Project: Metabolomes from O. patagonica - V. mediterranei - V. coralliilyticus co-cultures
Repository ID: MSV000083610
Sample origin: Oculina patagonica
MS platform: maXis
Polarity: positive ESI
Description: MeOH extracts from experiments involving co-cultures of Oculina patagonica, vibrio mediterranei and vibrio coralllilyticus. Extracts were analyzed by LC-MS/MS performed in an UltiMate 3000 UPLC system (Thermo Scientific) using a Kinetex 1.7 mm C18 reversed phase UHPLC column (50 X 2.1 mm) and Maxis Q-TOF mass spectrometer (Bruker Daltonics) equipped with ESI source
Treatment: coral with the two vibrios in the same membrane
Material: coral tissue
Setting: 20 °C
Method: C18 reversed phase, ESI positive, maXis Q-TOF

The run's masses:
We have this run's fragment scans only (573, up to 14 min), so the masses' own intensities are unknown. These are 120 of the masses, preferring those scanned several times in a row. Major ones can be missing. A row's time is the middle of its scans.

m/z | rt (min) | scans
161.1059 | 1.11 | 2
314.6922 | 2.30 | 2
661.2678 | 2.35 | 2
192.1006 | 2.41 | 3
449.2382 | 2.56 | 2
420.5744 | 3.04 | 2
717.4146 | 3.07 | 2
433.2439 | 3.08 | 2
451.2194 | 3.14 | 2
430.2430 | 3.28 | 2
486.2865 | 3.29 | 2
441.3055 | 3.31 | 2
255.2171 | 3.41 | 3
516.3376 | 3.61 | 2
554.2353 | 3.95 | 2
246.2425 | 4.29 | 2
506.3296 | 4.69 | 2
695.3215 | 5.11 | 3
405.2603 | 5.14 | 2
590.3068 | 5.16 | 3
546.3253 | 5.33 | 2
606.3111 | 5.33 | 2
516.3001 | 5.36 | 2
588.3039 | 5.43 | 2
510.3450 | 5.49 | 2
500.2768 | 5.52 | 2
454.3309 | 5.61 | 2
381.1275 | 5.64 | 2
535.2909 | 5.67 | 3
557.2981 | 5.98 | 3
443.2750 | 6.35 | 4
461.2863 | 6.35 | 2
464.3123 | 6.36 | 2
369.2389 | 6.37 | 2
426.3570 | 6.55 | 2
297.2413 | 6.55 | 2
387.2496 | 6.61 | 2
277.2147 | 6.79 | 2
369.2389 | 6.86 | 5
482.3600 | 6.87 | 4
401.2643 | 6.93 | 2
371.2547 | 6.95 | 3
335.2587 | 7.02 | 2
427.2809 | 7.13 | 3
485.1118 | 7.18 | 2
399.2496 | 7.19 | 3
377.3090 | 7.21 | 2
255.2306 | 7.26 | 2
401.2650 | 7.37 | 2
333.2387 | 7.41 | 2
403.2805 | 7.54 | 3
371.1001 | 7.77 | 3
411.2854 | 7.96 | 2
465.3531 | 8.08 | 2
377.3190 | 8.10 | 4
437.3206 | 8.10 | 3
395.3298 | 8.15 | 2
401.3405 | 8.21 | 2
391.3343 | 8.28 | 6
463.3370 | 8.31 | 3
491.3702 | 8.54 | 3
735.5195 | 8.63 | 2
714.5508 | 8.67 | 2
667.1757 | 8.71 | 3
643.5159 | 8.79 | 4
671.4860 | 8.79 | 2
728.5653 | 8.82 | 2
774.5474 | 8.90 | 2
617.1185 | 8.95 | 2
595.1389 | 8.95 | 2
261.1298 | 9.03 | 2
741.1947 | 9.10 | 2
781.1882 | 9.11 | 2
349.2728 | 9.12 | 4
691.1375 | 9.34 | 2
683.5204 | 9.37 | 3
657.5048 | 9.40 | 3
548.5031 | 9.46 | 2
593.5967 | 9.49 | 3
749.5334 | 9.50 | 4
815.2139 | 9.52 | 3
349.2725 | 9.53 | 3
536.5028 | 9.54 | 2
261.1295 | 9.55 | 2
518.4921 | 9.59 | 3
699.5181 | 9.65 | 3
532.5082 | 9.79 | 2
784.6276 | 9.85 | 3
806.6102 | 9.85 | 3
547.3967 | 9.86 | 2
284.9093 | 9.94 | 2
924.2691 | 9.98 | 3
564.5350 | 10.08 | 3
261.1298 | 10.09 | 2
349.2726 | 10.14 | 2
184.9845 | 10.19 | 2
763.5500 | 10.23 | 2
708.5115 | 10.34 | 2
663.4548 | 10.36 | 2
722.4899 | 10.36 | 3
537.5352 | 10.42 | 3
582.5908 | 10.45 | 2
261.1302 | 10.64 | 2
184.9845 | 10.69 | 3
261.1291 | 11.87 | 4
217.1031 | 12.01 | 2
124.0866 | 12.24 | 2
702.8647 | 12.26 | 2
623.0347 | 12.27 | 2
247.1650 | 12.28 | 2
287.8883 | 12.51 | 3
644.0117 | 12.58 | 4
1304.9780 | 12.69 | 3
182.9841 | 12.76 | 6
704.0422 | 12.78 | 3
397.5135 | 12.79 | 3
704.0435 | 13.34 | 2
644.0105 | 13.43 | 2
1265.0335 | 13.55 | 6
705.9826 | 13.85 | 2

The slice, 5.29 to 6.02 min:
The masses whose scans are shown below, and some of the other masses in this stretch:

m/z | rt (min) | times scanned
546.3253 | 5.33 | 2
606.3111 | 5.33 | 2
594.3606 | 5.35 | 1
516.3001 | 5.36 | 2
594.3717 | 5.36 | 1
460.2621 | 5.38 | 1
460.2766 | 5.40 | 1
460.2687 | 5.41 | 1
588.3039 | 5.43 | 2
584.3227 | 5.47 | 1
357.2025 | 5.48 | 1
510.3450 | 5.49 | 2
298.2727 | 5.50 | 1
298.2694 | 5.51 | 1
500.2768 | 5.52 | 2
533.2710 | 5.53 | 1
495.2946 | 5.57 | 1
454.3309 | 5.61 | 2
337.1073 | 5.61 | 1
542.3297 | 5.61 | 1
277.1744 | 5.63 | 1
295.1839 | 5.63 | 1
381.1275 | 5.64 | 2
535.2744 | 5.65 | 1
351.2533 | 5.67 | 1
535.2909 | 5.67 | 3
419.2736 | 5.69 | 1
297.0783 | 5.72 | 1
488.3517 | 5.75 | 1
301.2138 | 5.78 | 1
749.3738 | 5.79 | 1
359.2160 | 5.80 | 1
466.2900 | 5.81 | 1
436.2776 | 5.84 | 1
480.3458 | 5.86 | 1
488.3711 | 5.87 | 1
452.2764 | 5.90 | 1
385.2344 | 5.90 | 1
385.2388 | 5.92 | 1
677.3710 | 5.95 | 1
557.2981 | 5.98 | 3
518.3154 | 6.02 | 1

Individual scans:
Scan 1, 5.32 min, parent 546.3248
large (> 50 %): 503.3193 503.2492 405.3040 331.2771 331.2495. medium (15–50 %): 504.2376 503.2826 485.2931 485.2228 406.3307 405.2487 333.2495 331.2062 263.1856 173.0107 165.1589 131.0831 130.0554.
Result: Precursor loses HNCO to 503.3193, C2H8NO4P to 405.3040.

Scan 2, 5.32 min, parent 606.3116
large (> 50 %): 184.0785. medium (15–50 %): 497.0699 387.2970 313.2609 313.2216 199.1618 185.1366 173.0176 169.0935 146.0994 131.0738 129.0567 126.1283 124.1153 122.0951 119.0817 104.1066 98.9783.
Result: Best ion formula, uncertain: C29H44N5O9+. The call may need more than this one scan. Confidence 0.60.
Assigned peaks: 104.1066 C5H14NO+; 119.0817 C4H11N2O2+; 126.1283 C8H16N+; 313.2216 C15H29N4O3+; 313.2609 C16H33N4O2+; 387.2970 C19H39N4O4+

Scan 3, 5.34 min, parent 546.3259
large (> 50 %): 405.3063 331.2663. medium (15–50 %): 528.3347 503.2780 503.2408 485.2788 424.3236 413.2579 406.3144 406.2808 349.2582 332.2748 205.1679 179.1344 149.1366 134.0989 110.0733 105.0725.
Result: Precursor loses C2H8NO4P to 405.3063.

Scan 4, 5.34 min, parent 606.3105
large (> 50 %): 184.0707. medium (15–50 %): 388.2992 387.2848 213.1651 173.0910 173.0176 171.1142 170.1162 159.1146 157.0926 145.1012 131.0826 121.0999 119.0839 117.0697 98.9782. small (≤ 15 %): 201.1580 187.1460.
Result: Low-mass fragments fit 145.1012 C11H13+, 117.0697 C9H9+.

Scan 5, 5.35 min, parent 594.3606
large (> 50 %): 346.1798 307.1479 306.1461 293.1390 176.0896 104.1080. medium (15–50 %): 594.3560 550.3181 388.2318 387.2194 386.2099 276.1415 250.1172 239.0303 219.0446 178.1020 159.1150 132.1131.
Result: Low-mass fragments fit 132.1131 C5H14N3O+, 104.1080 C5H14NO+. Commonly read as 104.1080 (choline), though other structures fit.

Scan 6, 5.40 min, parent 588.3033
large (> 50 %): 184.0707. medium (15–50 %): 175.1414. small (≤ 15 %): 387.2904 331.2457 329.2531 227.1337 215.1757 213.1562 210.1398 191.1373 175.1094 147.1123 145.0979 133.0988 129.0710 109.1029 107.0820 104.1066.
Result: Low-mass fragments fit 147.1123 C6H15N2O2+, 129.0710 C10H9+, 104.1066 C5H14NO+.

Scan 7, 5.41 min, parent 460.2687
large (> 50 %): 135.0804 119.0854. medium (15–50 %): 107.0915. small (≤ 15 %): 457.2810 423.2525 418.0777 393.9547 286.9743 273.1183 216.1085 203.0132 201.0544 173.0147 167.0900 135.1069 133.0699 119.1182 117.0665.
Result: Composition C26H38NO6+; not identified further. This scan alone may not settle the call. Confidence 0.93.
Assigned peaks: 119.0854 C9H11+; 135.0804 C9H11O+; 201.0544 C12H9O3+

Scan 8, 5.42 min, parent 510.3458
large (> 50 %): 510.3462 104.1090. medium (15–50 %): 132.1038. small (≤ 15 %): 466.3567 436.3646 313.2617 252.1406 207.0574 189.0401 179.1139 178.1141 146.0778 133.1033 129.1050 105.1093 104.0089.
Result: Composition C28H48NO7+; not identified further. This scan alone may not settle the call. Some main peaks are unassigned, so the spectrum may be mixed.

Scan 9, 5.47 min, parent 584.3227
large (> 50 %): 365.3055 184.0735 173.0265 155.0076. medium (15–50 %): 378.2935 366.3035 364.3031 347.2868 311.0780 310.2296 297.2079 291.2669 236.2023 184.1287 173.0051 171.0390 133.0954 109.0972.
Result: Low-mass fragments fit 171.0390 C6H7N2O4+.

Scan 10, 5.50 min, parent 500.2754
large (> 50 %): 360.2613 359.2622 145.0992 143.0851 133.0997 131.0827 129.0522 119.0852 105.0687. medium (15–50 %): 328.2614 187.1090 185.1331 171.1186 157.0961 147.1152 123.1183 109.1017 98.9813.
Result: Lipid: LPE 20:5 (C25H42NO7P, [M+H]+). The chain is known only by its carbons and double bonds.
Assigned peaks: 105.0687 C8H9+; 109.1017 C8H13+; 119.0852 C9H11+; 123.1183 C9H15+; 143.0851 C11H11+; 185.1331 C14H17+

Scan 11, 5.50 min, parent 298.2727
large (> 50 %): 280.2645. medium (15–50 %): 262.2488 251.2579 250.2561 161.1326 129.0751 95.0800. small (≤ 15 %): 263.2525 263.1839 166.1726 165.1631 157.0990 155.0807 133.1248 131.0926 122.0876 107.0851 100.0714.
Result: Composition C18H36NO2+; not identified further.

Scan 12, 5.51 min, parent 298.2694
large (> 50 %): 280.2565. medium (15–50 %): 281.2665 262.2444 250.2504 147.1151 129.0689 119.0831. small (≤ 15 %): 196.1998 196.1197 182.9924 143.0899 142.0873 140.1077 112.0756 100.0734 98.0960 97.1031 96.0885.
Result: Low-mass fragments fit 98.0960 C6H12N+.

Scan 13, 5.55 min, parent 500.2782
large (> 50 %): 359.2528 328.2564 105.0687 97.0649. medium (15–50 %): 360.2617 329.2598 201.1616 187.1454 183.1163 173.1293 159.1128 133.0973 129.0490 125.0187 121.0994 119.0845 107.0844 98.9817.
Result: Composition C25H43NO7P+; not identified further. Confidence 0.98.
Assigned peaks: 97.0649 C6H9O+; 105.0687 C8H9+; 107.0844 C8H11+; 119.0845 C9H11+; 183.1163 C14H15+

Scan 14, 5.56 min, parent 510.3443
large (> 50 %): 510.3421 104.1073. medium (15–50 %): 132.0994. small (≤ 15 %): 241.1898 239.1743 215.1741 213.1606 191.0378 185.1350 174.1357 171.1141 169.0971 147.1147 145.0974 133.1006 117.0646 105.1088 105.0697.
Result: Tentatively LDGCC 18:4, CCC=CCC=CCC=CCC=CCCCCC(=O)OCC(O)COC(OCC[N+](C)(C)C)C(=O)[O-] or a related isomer (C28H47NO7, [M+H]+). Confidence 0.61.
Assigned peaks: 104.1073 C5H14NO+; 105.0697 C8H9+; 510.3421 C28H48NO7+ precursor
Structure candidates, most likely first: 0.15 LDGCC 18:4, CCC=CCC=CCC=CCC=CCCCCC(=O)OCC(O)COC(OCC[N+](C)(C)C)C(=O)[O-] as [M+H]+; 0.05 LDGCC 18:4, CCC=CCC=CCC=CCC=CCCCCC(=O)OCC(O)COC(OCC[N+](C)(C)C)C(=O)O as [M]+; 0.80 not listed

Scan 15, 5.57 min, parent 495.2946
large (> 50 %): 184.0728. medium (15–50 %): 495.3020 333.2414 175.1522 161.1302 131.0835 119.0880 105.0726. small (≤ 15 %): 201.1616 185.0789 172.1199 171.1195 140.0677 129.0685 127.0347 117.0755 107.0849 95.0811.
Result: Precursor loses C6H10O5 to 333.2414.

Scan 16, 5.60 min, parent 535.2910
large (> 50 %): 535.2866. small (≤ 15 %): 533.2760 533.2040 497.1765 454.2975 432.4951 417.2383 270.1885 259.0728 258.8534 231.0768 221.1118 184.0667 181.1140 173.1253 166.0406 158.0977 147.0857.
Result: Low-mass fragments fit 158.0977 C11H12N+.

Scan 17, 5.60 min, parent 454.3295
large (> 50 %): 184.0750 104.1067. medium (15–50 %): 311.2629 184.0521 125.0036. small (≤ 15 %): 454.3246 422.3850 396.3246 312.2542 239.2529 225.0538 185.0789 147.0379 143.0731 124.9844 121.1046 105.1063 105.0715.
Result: Likely formula C22H48NO6P ([M+H]+, ion C22H49NO6P+). Confidence 0.79.
Assigned peaks: 104.1067 C5H14NO+; 396.3246 C20H47NO4P+ (C2H2O2 lost); 454.3246 C22H49NO6P+ precursor

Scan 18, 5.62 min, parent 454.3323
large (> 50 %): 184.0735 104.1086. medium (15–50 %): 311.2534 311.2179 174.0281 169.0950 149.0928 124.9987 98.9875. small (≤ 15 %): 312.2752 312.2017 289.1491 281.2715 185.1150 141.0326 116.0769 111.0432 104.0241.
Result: Composition C22H49NO6P+; not identified further. This scan alone may not settle the call.

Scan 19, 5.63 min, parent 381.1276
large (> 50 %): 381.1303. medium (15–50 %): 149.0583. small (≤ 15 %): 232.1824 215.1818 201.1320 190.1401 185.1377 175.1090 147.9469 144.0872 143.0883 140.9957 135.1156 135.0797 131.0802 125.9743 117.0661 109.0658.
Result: Best ion formula, uncertain: C20H22NaO6+. This ion alone may not settle the call.

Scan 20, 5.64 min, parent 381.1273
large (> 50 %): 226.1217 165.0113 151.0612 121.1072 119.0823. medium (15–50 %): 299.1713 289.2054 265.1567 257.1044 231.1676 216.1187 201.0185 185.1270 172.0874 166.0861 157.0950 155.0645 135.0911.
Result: Best ion formula, uncertain: C20H22NaO6+. This ion alone may not settle the call.

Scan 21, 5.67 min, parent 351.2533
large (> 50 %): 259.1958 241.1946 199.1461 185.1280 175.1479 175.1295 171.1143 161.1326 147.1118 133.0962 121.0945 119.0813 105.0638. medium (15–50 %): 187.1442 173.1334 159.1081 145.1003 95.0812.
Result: Best ion formula, uncertain: C21H35O4+. Some main peaks are unassigned, so the spectrum may be mixed.

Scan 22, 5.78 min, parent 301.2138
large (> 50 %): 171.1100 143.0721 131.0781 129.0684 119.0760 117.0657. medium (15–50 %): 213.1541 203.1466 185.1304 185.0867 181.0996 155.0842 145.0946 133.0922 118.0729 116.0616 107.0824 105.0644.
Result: Best ion formula, uncertain: C20H29O2+. This scan alone may not settle the call. Some main peaks are unassigned, so the spectrum may be mixed.

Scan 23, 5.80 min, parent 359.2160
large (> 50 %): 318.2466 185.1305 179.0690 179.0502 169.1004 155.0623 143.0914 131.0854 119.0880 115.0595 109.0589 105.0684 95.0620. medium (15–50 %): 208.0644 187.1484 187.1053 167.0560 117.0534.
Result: Best ion formula, uncertain: C20H32NaO4+. This scan alone may not settle the call. Some main peaks are unassigned, so the spectrum may be mixed.

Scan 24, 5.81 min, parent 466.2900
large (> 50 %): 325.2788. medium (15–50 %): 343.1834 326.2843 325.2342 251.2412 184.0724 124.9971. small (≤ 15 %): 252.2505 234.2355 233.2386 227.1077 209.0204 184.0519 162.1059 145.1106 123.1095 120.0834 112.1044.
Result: Best ion formula, uncertain: C22H45NO7P+. Some main peaks are unassigned, so the spectrum may be mixed.

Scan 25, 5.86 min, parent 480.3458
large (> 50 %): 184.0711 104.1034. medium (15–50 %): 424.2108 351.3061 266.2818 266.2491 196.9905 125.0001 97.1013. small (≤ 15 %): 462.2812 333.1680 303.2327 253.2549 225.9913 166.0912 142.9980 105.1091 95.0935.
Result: Best ion formula, uncertain: C24H51NO6P+. Some main peaks are unassigned, so the spectrum may be mixed.

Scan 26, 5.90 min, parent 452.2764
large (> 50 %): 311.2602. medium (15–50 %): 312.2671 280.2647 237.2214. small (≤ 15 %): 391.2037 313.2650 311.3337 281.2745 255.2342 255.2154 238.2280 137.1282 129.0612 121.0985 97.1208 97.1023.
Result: [M+H]+ of LPE 16:1, C21H42NO7P (rule-based lipid annotation). The chain is known only by its carbons and double bonds.
Assigned peaks: 97.1023 C7H13+; 237.2214 C16H29O+; 280.2647 C18H34NO+ (C3H9O6P lost); 311.2602 C19H35O3+ (C2H8NO4P lost)

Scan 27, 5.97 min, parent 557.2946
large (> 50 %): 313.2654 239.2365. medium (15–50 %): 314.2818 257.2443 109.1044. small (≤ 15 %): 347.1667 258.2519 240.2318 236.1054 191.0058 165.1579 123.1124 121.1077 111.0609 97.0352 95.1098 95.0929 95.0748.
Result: Best ion formula, uncertain: C25H49O11S+. This scan alone may not settle the call.

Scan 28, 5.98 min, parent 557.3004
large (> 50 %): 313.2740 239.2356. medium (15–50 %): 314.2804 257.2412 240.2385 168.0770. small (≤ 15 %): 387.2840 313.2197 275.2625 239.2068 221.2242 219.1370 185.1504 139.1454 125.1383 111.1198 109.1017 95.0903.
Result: Likely formula C25H48O11S ([M+H]+, ion C25H49O11S+). Confidence 0.71.
Assigned peaks: 109.1017 C8H13+; 219.1370 C14H19O2+; 239.2356 C16H31O+; 313.2197 C18H33O2S+; 313.2740 C19H37O3+

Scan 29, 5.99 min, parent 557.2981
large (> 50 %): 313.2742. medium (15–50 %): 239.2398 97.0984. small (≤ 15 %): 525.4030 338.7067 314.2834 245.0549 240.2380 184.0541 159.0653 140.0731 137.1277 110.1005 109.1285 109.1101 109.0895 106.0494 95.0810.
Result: Probably SQMG 16:0, C25H48O11S, as [M+H]+. Confidence 0.75.
Assigned peaks: 159.0653 C7H11O4+; 313.2742 C19H37O3+

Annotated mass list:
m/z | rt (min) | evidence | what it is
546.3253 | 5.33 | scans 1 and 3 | not assigned
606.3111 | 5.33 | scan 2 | tentatively C29H44N5O9+
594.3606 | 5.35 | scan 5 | not assigned
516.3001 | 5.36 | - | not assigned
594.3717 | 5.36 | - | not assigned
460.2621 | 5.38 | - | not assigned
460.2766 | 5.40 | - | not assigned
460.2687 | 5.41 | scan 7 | probably C26H38NO6+
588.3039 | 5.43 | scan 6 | not assigned
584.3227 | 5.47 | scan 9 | not assigned
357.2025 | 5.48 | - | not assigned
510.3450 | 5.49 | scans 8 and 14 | tentatively LDGCC 18:4 or an isomer, C28H47NO7 [M+H]+
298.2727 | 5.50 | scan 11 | probably C18H36NO2+
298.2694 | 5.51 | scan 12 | not assigned
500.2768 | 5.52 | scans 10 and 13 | LPE 20:5, C25H42NO7P [M+H]+
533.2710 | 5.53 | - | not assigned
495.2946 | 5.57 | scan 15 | not assigned
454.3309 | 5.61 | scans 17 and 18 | probably C22H48NO6P [M+H]+
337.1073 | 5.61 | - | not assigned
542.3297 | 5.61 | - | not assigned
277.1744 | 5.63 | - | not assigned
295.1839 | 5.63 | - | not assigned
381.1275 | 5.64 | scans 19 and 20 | tentatively C20H22NaO6+
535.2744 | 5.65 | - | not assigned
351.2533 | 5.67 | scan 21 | tentatively C21H35O4+ (the spectrum may be mixed)
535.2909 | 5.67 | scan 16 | not assigned
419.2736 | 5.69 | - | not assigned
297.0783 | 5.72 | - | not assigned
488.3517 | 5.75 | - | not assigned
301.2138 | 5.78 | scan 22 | tentatively C20H29O2+ (the spectrum may be mixed)
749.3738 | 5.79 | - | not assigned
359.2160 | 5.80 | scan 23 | tentatively C20H32NaO4+ (the spectrum may be mixed)
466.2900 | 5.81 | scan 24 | tentatively C22H45NO7P+ (the spectrum may be mixed)
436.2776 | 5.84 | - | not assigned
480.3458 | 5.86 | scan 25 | tentatively C24H51NO6P+ (the spectrum may be mixed)
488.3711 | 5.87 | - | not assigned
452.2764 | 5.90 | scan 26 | LPE 16:1, C21H42NO7P [M+H]+
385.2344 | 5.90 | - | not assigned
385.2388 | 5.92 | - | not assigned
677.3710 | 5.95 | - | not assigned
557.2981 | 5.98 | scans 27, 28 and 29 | likely SQMG 16:0, C25H48O11S [M+H]+
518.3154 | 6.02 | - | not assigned